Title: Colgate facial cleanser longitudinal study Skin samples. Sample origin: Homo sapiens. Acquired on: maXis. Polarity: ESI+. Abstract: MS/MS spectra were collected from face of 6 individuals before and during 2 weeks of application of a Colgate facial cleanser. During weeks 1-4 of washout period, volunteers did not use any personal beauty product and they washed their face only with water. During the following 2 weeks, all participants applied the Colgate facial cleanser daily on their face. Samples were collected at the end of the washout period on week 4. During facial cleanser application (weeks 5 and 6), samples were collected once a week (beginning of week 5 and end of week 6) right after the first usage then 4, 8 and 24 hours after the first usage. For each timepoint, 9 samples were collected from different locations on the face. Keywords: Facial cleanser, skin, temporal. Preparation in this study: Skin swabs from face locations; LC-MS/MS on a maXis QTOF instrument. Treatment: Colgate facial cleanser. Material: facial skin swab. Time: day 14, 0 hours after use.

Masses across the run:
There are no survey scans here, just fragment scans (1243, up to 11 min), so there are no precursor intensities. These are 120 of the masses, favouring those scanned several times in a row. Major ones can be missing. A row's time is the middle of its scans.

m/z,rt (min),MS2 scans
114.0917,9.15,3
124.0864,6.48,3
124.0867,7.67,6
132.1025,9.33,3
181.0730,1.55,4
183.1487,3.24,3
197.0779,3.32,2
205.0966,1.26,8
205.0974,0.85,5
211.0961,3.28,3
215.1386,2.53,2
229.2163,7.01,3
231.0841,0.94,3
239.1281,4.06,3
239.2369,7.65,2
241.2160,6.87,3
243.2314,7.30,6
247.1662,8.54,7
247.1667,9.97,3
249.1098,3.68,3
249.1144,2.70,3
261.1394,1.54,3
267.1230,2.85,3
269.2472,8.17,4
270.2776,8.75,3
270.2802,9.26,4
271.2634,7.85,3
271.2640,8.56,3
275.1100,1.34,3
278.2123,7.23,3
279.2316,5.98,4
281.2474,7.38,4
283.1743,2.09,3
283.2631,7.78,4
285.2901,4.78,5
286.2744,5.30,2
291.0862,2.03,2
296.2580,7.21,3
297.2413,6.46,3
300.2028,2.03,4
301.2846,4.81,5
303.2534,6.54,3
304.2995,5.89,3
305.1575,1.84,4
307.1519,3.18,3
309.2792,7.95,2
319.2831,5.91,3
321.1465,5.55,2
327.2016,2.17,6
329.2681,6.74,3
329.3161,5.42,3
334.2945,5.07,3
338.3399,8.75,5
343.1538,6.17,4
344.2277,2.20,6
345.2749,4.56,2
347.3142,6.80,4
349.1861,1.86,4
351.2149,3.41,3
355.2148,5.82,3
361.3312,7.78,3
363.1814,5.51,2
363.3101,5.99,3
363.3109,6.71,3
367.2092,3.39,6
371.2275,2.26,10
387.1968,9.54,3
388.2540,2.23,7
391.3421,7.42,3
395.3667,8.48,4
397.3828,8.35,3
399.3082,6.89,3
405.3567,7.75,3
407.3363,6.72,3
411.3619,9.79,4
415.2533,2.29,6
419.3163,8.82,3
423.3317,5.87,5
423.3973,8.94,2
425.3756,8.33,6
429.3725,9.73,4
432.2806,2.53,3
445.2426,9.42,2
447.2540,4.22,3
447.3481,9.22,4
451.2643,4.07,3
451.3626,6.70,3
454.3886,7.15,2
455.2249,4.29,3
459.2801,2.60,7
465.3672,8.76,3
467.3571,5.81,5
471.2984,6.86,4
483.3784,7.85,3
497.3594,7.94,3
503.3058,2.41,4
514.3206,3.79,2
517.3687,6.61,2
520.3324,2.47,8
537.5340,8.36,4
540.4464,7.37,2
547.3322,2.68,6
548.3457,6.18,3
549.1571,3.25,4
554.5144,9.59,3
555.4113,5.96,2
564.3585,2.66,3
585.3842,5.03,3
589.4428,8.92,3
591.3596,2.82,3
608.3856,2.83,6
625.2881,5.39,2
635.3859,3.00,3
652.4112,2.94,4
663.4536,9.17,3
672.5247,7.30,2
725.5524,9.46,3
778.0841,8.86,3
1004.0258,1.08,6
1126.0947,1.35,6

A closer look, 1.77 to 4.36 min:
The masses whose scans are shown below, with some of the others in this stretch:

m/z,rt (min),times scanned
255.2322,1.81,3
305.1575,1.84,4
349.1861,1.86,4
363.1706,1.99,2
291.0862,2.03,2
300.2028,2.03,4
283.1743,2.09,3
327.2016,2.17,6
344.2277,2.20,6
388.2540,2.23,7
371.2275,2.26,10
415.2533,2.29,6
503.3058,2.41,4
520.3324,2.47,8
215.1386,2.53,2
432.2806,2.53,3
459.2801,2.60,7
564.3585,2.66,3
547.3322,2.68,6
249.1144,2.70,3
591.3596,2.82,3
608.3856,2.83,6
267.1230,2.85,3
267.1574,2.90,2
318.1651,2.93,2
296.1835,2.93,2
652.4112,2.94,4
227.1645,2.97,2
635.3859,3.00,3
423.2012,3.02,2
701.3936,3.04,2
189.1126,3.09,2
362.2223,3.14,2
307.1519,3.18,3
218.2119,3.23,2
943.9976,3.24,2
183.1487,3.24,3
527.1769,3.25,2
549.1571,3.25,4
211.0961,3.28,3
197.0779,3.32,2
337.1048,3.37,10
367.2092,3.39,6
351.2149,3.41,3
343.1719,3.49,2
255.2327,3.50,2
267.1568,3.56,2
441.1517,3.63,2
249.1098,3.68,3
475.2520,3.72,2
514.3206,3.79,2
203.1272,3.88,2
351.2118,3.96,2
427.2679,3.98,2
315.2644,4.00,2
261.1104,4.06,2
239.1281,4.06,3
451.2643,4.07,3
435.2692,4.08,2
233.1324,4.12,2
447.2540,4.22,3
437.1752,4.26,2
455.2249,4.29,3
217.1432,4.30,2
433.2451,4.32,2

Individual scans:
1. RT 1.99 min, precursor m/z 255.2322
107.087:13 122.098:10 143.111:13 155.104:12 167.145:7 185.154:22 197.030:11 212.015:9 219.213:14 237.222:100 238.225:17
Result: Ion C16H31O2+, likely [M+H]+ of C16H30O2; structure open. (p = 0.96).
Assigned peaks:
  m/z 237.222 C16H29O+ (H2O lost)
  m/z 185.154 C11H21O2+ (C5H10 lost)

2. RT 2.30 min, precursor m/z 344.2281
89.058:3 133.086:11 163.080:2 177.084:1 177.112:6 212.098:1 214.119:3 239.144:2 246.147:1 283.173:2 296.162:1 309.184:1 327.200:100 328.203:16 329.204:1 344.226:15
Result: [M+NH4]+ of C14H30O8: heptaethylene glycol, OCCOCCOCCOCCOCCOCCOCCO. (p = 0.96).
Assigned peaks:
  m/z 344.226 C14H34NO8+ (precursor)
  m/z 327.200 C14H31O8+ (NH3 lost)
  m/z 177.112 C8H17O4+
  m/z 133.086 C6H13O3+
Structure candidates for C14H30O8 [M+NH4]+, most likely first:
  heptaethylene glycol, OCCOCCOCCOCCOCCOCCOCCO: 96%
  something else: 4%

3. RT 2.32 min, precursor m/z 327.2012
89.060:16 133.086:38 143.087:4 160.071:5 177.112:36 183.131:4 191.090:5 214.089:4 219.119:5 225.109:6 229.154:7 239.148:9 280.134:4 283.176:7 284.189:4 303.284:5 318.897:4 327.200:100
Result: Appears at about the same time as scan 2, and the two masses fit one molecule, C14H30O8, as [M+NH4]+ there and [M+H]+ here. That would make the ion C14H31O8+.
Assigned peaks:
  m/z 327.200 C14H31O8+ (precursor)
  m/z 283.176 C12H27O7+ (C2H4O lost)
  m/z 239.148 C10H23O6+ (C4H8O2 lost)
  m/z 177.112 C8H17O4+
  m/z 133.086 C6H13O3+
  m/z 89.060 C4H9O2+

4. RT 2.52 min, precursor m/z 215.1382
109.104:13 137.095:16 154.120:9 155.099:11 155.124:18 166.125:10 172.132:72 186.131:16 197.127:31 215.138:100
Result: Ion C10H19N2O3+, likely [M+H]+ of C10H18N2O3; structure open. (p = 0.93).
Assigned peaks:
  m/z 215.138 C10H19N2O3+ (precursor)
  m/z 197.127 C10H17N2O2+ (H2O lost)
  m/z 172.132 C9H18NO2+ (HNCO lost)
  m/z 137.095 C9H13O+ (CH6N2O2 lost)
Structure candidates for C10H18N2O3 [M+H]+, most likely first:
  Dethiobiotin, CC1NC(=O)NC1CCCCCC(=O)O: 37%
  2-[1-[(carbamoylamino)methyl]cyclohexyl]acetic acid, NC(=O)NCC1(CC(=O)O)CCCCC1: 16%
  something else: 47%

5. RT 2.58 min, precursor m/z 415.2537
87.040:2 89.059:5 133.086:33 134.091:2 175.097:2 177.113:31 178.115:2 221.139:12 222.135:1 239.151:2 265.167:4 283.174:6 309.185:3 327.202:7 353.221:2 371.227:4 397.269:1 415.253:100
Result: Putatively Nonaethylene glycol (C18H38O10, [M+H]+): OCCOCCOCCOCCOCCOCCOCCOCCOCCO Stereochemistry is not determined. Compound class: Organic oxygen compounds / Organooxygen compounds.
Assigned peaks:
  m/z 415.253 C18H39O10+ (precursor)
  m/z 371.227 C16H35O9+ (C2H4O lost)
  m/z 327.202 C14H31O8+ (C4H8O2 lost)
  m/z 283.174 C12H27O7+
  m/z 221.139 C10H21O5+
  m/z 177.113 C8H17O4+
  m/z 175.097 C8H15O4+
  m/z 133.086 C6H13O3+
  m/z 89.059 C4H9O2+

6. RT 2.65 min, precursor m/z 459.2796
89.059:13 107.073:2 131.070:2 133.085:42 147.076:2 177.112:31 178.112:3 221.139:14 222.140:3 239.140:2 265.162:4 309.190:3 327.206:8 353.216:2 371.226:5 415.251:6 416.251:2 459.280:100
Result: Formula C20H42O11, ion [M+H]+. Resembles decaethylene glycol (OCCOCCOCCOCCOCCOCCOCCOCCOCCOCCO) but not peak for peak; possibly an isomer.
Assigned peaks:
  m/z 459.280 C20H43O11+ (precursor)
  m/z 415.251 C18H39O10+ (C2H4O lost)
  m/z 371.226 C16H35O9+ (C4H8O2 lost)
  m/z 353.216 C16H33O8+
  m/z 309.190 C14H29O7+
  m/z 265.162 C12H25O6+
  m/z 221.139 C10H21O5+
  m/z 177.112 C8H17O4+
  m/z 133.085 C6H13O3+
  m/z 131.070 C6H11O3+
  m/z 89.059 C4H9O2+

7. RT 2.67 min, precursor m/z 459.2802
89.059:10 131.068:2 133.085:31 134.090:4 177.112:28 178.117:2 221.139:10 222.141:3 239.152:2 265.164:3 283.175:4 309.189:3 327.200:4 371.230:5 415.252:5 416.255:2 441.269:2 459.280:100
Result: Neutral formula C20H42O11 ([M+H]+); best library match decaethylene glycol, SMILES C(COCCOCCOCCOCCOCCOCCOCCOCCO)OCCO. Stereochemistry is not determined.
Assigned peaks:
  m/z 459.280 C20H43O11+ (precursor)
  m/z 441.269 C20H41O10+ (H2O lost)
  m/z 415.252 C18H39O10+ (C2H4O lost)
  m/z 371.230 C16H35O9+ (C4H8O2 lost)
  m/z 327.200 C14H31O8+
  m/z 309.189 C14H29O7+
  m/z 283.175 C12H27O7+
  m/z 265.164 C12H25O6+
  m/z 221.139 C10H21O5+
  m/z 177.112 C8H17O4+
  m/z 133.085 C6H13O3+
  m/z 89.059 C4H9O2+

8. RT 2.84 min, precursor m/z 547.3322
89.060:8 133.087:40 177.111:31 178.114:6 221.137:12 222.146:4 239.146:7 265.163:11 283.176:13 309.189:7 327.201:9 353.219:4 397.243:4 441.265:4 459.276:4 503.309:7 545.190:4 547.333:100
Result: Composition C24H51O13+; not identified further. (p = 0.99). Likely class: Organooxygen compounds.
Assigned peaks:
  m/z 547.333 C24H51O13+ (precursor)
  m/z 503.309 C22H47O12+ (C2H4O lost)
  m/z 459.276 C20H43O11+ (C4H8O2 lost)
  m/z 441.265 C20H41O10+
  m/z 397.243 C18H37O9+
  m/z 353.219 C16H33O8+
  m/z 327.201 C14H31O8+
  m/z 309.189 C14H29O7+
  m/z 283.176 C12H27O7+
  m/z 265.163 C12H25O6+
  m/z 221.137 C10H21O5+
  m/z 177.111 C8H17O4+
  m/z 133.087 C6H13O3+
  m/z 89.060 C4H9O2+

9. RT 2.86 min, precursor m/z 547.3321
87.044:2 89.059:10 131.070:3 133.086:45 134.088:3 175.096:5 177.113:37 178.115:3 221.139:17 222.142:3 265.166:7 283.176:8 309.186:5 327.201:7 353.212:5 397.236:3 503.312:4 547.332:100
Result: Composition C24H51O13+; not identified further. (p = 0.99). Likely class: Organooxygen compounds.
Assigned peaks:
  m/z 547.332 C24H51O13+ (precursor)
  m/z 327.201 C14H31O8+
  m/z 283.176 C12H27O7+
  m/z 265.166 C12H25O6+
  m/z 221.139 C10H21O5+
  m/z 177.113 C8H17O4+
  m/z 175.096 C8H15O4+
  m/z 133.086 C6H13O3+
  m/z 131.070 C6H11O3+
  m/z 89.059 C4H9O2+
  m/z 87.044 C4H7O2+

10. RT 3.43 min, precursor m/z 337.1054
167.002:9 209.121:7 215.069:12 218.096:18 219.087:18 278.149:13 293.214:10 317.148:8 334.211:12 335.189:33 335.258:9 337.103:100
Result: Ion formula probably C18H18NaO5+. This ion alone may not settle the call.

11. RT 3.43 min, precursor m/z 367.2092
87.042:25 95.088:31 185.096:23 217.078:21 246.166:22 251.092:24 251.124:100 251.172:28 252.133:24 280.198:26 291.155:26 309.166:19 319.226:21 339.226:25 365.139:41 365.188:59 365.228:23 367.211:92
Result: Ion formula probably C18H32NaO6+. A better scan would help confirm this. Some main peaks are unassigned, so the spectrum may be mixed.

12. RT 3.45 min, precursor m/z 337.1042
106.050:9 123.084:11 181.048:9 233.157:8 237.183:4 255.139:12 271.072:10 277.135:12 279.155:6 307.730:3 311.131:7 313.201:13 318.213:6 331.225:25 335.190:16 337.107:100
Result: Composition C18H18NaO5+; not identified further. This ion alone may not settle the call.

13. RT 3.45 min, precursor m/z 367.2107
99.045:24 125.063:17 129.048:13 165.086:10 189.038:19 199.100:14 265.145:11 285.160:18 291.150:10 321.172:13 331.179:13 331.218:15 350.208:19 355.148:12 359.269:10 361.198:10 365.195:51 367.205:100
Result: Ion formula probably C18H32NaO6+. A better scan would help confirm this.

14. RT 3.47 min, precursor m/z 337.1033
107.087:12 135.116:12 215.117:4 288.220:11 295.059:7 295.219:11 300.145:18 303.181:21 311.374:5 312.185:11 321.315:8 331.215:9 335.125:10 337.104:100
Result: Ion formula probably C18H18NaO5+. This ion alone may not settle the call.

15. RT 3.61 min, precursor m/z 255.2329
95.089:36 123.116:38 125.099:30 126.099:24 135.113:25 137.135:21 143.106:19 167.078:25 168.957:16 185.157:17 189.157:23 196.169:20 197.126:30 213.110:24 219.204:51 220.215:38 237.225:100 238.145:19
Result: Composition C16H31O2+; not identified further. A better scan would help confirm this. Some main peaks are unassigned, so the spectrum may be mixed.

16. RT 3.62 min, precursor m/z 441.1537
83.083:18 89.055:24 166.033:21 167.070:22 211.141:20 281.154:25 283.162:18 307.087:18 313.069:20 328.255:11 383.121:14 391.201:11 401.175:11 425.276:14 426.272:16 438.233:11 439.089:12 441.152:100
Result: Ion formula probably C22H26NaO8+. A better scan would help confirm this. Some main peaks are unassigned, so the spectrum may be mixed.

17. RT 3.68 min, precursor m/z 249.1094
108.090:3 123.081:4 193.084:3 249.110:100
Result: Ion C12H18NaO4+, likely [M+Na]+ of C12H18O4; structure open. (p = 0.74).
Assigned peaks:
  m/z 249.110 C12H18NaO4+ (precursor)
  m/z 123.081 C8H11O+

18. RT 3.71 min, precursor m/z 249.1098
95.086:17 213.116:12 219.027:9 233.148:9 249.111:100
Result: Ion formula probably C12H18NaO4+. A better scan would help confirm this.

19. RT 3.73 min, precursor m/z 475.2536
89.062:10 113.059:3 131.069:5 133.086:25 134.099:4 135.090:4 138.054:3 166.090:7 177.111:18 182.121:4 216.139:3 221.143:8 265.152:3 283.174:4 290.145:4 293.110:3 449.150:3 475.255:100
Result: Ion formula probably C21H40NaO10+. This ion alone may not settle the call.

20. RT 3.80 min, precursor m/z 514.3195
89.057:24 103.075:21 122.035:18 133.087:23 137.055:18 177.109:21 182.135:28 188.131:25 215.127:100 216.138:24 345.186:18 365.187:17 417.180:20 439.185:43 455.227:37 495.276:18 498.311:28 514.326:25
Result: Composition C23H48NO11+; not identified further. A better scan would help confirm this. Some main peaks are unassigned, so the spectrum may be mixed.

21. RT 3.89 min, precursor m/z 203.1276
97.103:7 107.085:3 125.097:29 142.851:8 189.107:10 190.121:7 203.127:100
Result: Composition C10H19O4+; not identified further. A better scan would help confirm this.

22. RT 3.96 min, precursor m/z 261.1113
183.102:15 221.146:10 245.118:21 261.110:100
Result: Ion formula probably C15H17O4+.

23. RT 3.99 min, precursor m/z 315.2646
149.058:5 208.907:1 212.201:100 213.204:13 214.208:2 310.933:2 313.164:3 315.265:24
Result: Tentatively 2-[3-(decanoylamino)propyl-dimethylazaniumyl]acetate, CCCCCCCCCC(=O)NCCC[N+](C)(C)CC(=O)[O-] (C17H34N2O3, [M+H]+). (p = 0.68).
Assigned peaks:
  m/z 315.265 C17H35N2O3+ (precursor)
  m/z 212.201 C13H26NO+
Structure candidates for C17H34N2O3 [M+H]+, most likely first:
  2-[3-(decanoylamino)propyl-dimethylazaniumyl]acetate, CCCCCCCCCC(=O)NCCC[N+](C)(C)CC(=O)[O-]: 68%
  something else: 32%

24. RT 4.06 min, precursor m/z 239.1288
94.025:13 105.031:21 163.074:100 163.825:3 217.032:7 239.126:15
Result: Ion C13H19O4+, likely [M+H]+ of C13H18O4; structure open. (p = 0.81). Likely class: Benzene and substituted derivatives. A better scan would help confirm this.
Assigned peaks:
  m/z 239.126 C13H19O4+ (precursor)
  m/z 163.074 C10H11O2+ (C3H8O2 lost)
Structure candidates for C13H18O4 [M+H]+, most likely first:
  1-(2-hydroxypropoxy)propan-2-yl benzoate, CC(O)COCC(C)OC(=O)c1ccccc1: 29%
  3-(3-hydroxypropoxy)propyl benzoate, O=C(OCCCOCCCO)c1ccccc1: 10%
  2-(2-hydroxypropoxy)propyl benzoate, CC(O)COC(C)COC(=O)c1ccccc1: 5%
  1-(1-hydroxypropan-2-yloxy)propan-2-yl benzoate, CC(CO)OCC(C)OC(=O)c1ccccc1: 5%
  2-(1-hydroxypropan-2-yloxy)propyl benzoate, CC(CO)OC(C)COC(=O)c1ccccc1: 3%
  something else: 48%

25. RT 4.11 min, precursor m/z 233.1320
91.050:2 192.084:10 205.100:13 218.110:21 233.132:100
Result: Ion formula probably C18H17+. A better scan would help confirm this. (p = 0.84).
Assigned peaks:
  m/z 233.132 C18H17+ (precursor)
  m/z 205.100 C16H13+ (C2H4 lost)

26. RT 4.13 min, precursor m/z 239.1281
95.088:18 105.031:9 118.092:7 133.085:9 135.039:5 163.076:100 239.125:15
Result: Ion C13H19O4+, likely [M+H]+ of C13H18O4; structure open. (p = 0.90). Likely class: Benzene and substituted derivatives. A better scan would help confirm this.
Assigned peaks:
  m/z 239.125 C13H19O4+ (precursor)
  m/z 163.076 C10H11O2+ (C3H8O2 lost)
  m/z 133.085 C6H13O3+

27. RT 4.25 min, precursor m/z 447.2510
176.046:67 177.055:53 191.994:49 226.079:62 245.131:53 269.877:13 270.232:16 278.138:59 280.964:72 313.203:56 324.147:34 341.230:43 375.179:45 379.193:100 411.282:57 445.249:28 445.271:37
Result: Ion formula probably C25H31N6O2+.

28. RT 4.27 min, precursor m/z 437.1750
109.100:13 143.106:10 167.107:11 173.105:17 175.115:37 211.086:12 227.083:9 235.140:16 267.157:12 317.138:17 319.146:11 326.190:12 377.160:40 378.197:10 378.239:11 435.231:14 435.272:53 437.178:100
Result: Ion formula probably C20H30NaO9+. A better scan would help confirm this.

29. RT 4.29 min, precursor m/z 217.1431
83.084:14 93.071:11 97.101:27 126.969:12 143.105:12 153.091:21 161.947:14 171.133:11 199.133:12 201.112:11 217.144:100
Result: Tentatively azelaic acid monoethyl ester, CCOC(=O)CCCCCCCC(=O)O (C11H20O4, [M+H]+). (p = 0.52).
Assigned peaks:
  m/z 217.144 C11H21O4+ (precursor)
  m/z 201.112 C10H17O4+ (CH4 lost)
  m/z 199.133 C11H19O3+ (H2O lost)
  m/z 153.091 C9H13O2+
  m/z 97.101 C7H13+
  m/z 93.071 C7H9+
  m/z 83.084 C6H11+
Structure candidates for C11H20O4 [M+H]+, most likely first:
  azelaic acid monoethyl ester, CCOC(=O)CCCCCCCC(=O)O: 52%
  something else: 48%

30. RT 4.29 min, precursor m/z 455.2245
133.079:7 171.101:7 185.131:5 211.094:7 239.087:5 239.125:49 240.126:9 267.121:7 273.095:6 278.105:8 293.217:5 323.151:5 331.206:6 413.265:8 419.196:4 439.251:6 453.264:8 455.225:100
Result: Ion formula probably C21H36NaO9+.
Assigned peaks:
  m/z 455.225 C21H36NaO9+ (precursor)
  m/z 239.125 C11H20NaO4+
  m/z 239.087 C10H16NaO5+
  m/z 211.094 C9H16NaO4+
  m/z 171.101 C9H15O3+

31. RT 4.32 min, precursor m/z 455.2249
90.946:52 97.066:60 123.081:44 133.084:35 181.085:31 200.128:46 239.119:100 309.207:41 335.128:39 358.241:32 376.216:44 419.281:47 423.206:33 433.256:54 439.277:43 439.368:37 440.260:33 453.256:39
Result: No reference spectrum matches. No confident formula. By mass alone: 123.081 C8H11O+.

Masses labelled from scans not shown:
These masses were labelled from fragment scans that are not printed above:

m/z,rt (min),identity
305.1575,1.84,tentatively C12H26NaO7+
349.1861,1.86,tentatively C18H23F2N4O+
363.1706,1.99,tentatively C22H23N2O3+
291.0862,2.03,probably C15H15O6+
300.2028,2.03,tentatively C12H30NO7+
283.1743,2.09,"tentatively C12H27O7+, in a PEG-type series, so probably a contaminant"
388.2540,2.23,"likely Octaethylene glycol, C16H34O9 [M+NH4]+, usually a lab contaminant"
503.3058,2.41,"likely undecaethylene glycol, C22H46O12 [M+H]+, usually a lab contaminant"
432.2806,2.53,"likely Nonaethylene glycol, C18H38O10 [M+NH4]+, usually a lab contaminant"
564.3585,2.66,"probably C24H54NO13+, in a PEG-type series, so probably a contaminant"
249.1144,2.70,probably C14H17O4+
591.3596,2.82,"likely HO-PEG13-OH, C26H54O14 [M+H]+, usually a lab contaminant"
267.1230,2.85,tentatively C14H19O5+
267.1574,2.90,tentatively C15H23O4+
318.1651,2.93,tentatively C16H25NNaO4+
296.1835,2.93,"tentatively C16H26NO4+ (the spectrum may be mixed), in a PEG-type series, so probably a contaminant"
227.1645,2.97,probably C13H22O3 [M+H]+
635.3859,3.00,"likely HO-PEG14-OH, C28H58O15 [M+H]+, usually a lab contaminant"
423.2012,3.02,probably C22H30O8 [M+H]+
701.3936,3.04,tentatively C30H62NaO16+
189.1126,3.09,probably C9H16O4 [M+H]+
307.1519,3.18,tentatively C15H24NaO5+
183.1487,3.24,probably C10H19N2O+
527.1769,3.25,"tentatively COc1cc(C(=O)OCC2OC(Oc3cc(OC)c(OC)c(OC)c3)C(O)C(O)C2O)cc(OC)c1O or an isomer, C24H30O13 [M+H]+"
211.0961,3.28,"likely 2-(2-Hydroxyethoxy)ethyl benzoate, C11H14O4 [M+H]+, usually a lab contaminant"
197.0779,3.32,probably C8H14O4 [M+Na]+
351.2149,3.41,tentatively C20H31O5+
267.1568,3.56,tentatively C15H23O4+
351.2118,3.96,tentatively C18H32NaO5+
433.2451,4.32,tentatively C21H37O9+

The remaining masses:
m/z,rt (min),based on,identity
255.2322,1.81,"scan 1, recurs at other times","probably C16H30O2 [M+H]+ (perhaps background, or a peak's tail)"
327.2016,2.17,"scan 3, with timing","probably [M+H]+ of the molecule that gives 344.2277 (heptaethylene glycol), usually a lab contaminant"
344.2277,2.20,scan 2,"heptaethylene glycol, C14H30O8 [M+NH4]+, usually a lab contaminant"
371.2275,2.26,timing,"probably [M+H]+ of the molecule that gives 388.2540 (likely Octaethylene glycol), usually a lab contaminant"
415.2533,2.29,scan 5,"putatively Nonaethylene glycol, C18H38O10 [M+H]+, usually a lab contaminant"
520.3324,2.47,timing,"probably [M+NH4]+ of the molecule that gives 503.3058 (likely undecaethylene glycol), usually a lab contaminant"
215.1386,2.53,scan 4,probably C10H18N2O3 [M+H]+
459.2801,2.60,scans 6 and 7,"putatively decaethylene glycol, C20H42O11 [M+H]+, usually a lab contaminant"
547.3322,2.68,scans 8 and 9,"C24H51O13+, in a PEG-type series, so probably a contaminant"
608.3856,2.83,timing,"probably [M+NH4]+ of the molecule that gives 591.3596 (likely HO-PEG13-OH), usually a lab contaminant"
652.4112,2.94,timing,"probably [M+NH4]+ of the molecule that gives 635.3859 (likely HO-PEG14-OH), usually a lab contaminant"
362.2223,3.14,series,"likely a PEG-type polymer or detergent, in a series with steps of C2H4O"
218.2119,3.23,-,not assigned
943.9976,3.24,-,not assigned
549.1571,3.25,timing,probably [M+Na]+ of the molecule that gives 527.1769 (C24H30O13)
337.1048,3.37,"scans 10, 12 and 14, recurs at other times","tentatively C18H18NaO5+ (perhaps background, or a peak's tail)"
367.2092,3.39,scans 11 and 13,tentatively C18H32NaO6+ (the spectrum may be mixed)
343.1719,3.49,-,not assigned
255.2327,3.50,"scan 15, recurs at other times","probably C16H31O2+ (the spectrum may be mixed) (perhaps background, or a peak's tail)"
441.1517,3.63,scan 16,tentatively C22H26NaO8+ (the spectrum may be mixed)
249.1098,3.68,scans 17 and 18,probably C12H18O4 [M+Na]+
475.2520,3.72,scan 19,tentatively C21H40NaO10+
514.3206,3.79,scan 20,probably C23H48NO11+ (the spectrum may be mixed)
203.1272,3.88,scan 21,probably C10H19O4+
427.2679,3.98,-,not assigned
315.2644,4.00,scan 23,"tentatively 2-[3-(decanoylamino)propyl-dimethylazaniumyl]acetate, C17H34N2O3 [M+H]+, usually a lab contaminant"
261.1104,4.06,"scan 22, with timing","tentatively C15H17O4+, though it may just be [M+Na]+ of the molecule that gives 239.1281 (C13H18O4)"
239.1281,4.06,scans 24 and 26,probably C13H18O4 [M+H]+
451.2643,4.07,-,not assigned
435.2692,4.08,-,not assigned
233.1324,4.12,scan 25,tentatively C18H17+
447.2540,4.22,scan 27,tentatively C25H31N6O2+
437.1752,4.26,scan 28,tentatively C20H30NaO9+
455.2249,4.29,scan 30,tentatively C21H36NaO9+
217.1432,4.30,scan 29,"tentatively azelaic acid monoethyl ester, C11H20O4 [M+H]+"

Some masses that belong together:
- At 2.20 min, 2 masses probably come from one molecule, heptaethylene glycol (C14H30O8), usually a lab contaminant: 344.2277 [M+NH4]+ and 327.2016 [M+H]+.
- At 2.23 min, 2 masses probably come from one molecule, likely Octaethylene glycol (C16H34O9), usually a lab contaminant: 388.2540 [M+NH4]+ and 371.2275 [M+H]+.
- At 2.41 min, 2 masses probably come from one molecule, likely undecaethylene glycol (C22H46O12), usually a lab contaminant: 503.3058 [M+H]+ and 520.3324 [M+NH4]+.
- At 2.82 min, 2 masses probably come from one molecule, likely HO-PEG13-OH (C26H54O14), usually a lab contaminant: 591.3596 [M+H]+ and 608.3856 [M+NH4]+.
- At 3.00 min, 2 masses probably come from one molecule, likely HO-PEG14-OH (C28H58O15), usually a lab contaminant: 635.3859 [M+H]+ and 652.4112 [M+NH4]+.
- At 3.25 min, 2 masses probably come from one molecule, tentatively COc1cc(C(=O)OCC2OC(Oc3cc(OC)c(OC)c(OC)c3)C(O)C(O)C2O)cc(OC)c1O or an isomer (C24H30O13): 527.1769 [M+H]+ and 549.1571 [M+Na]+.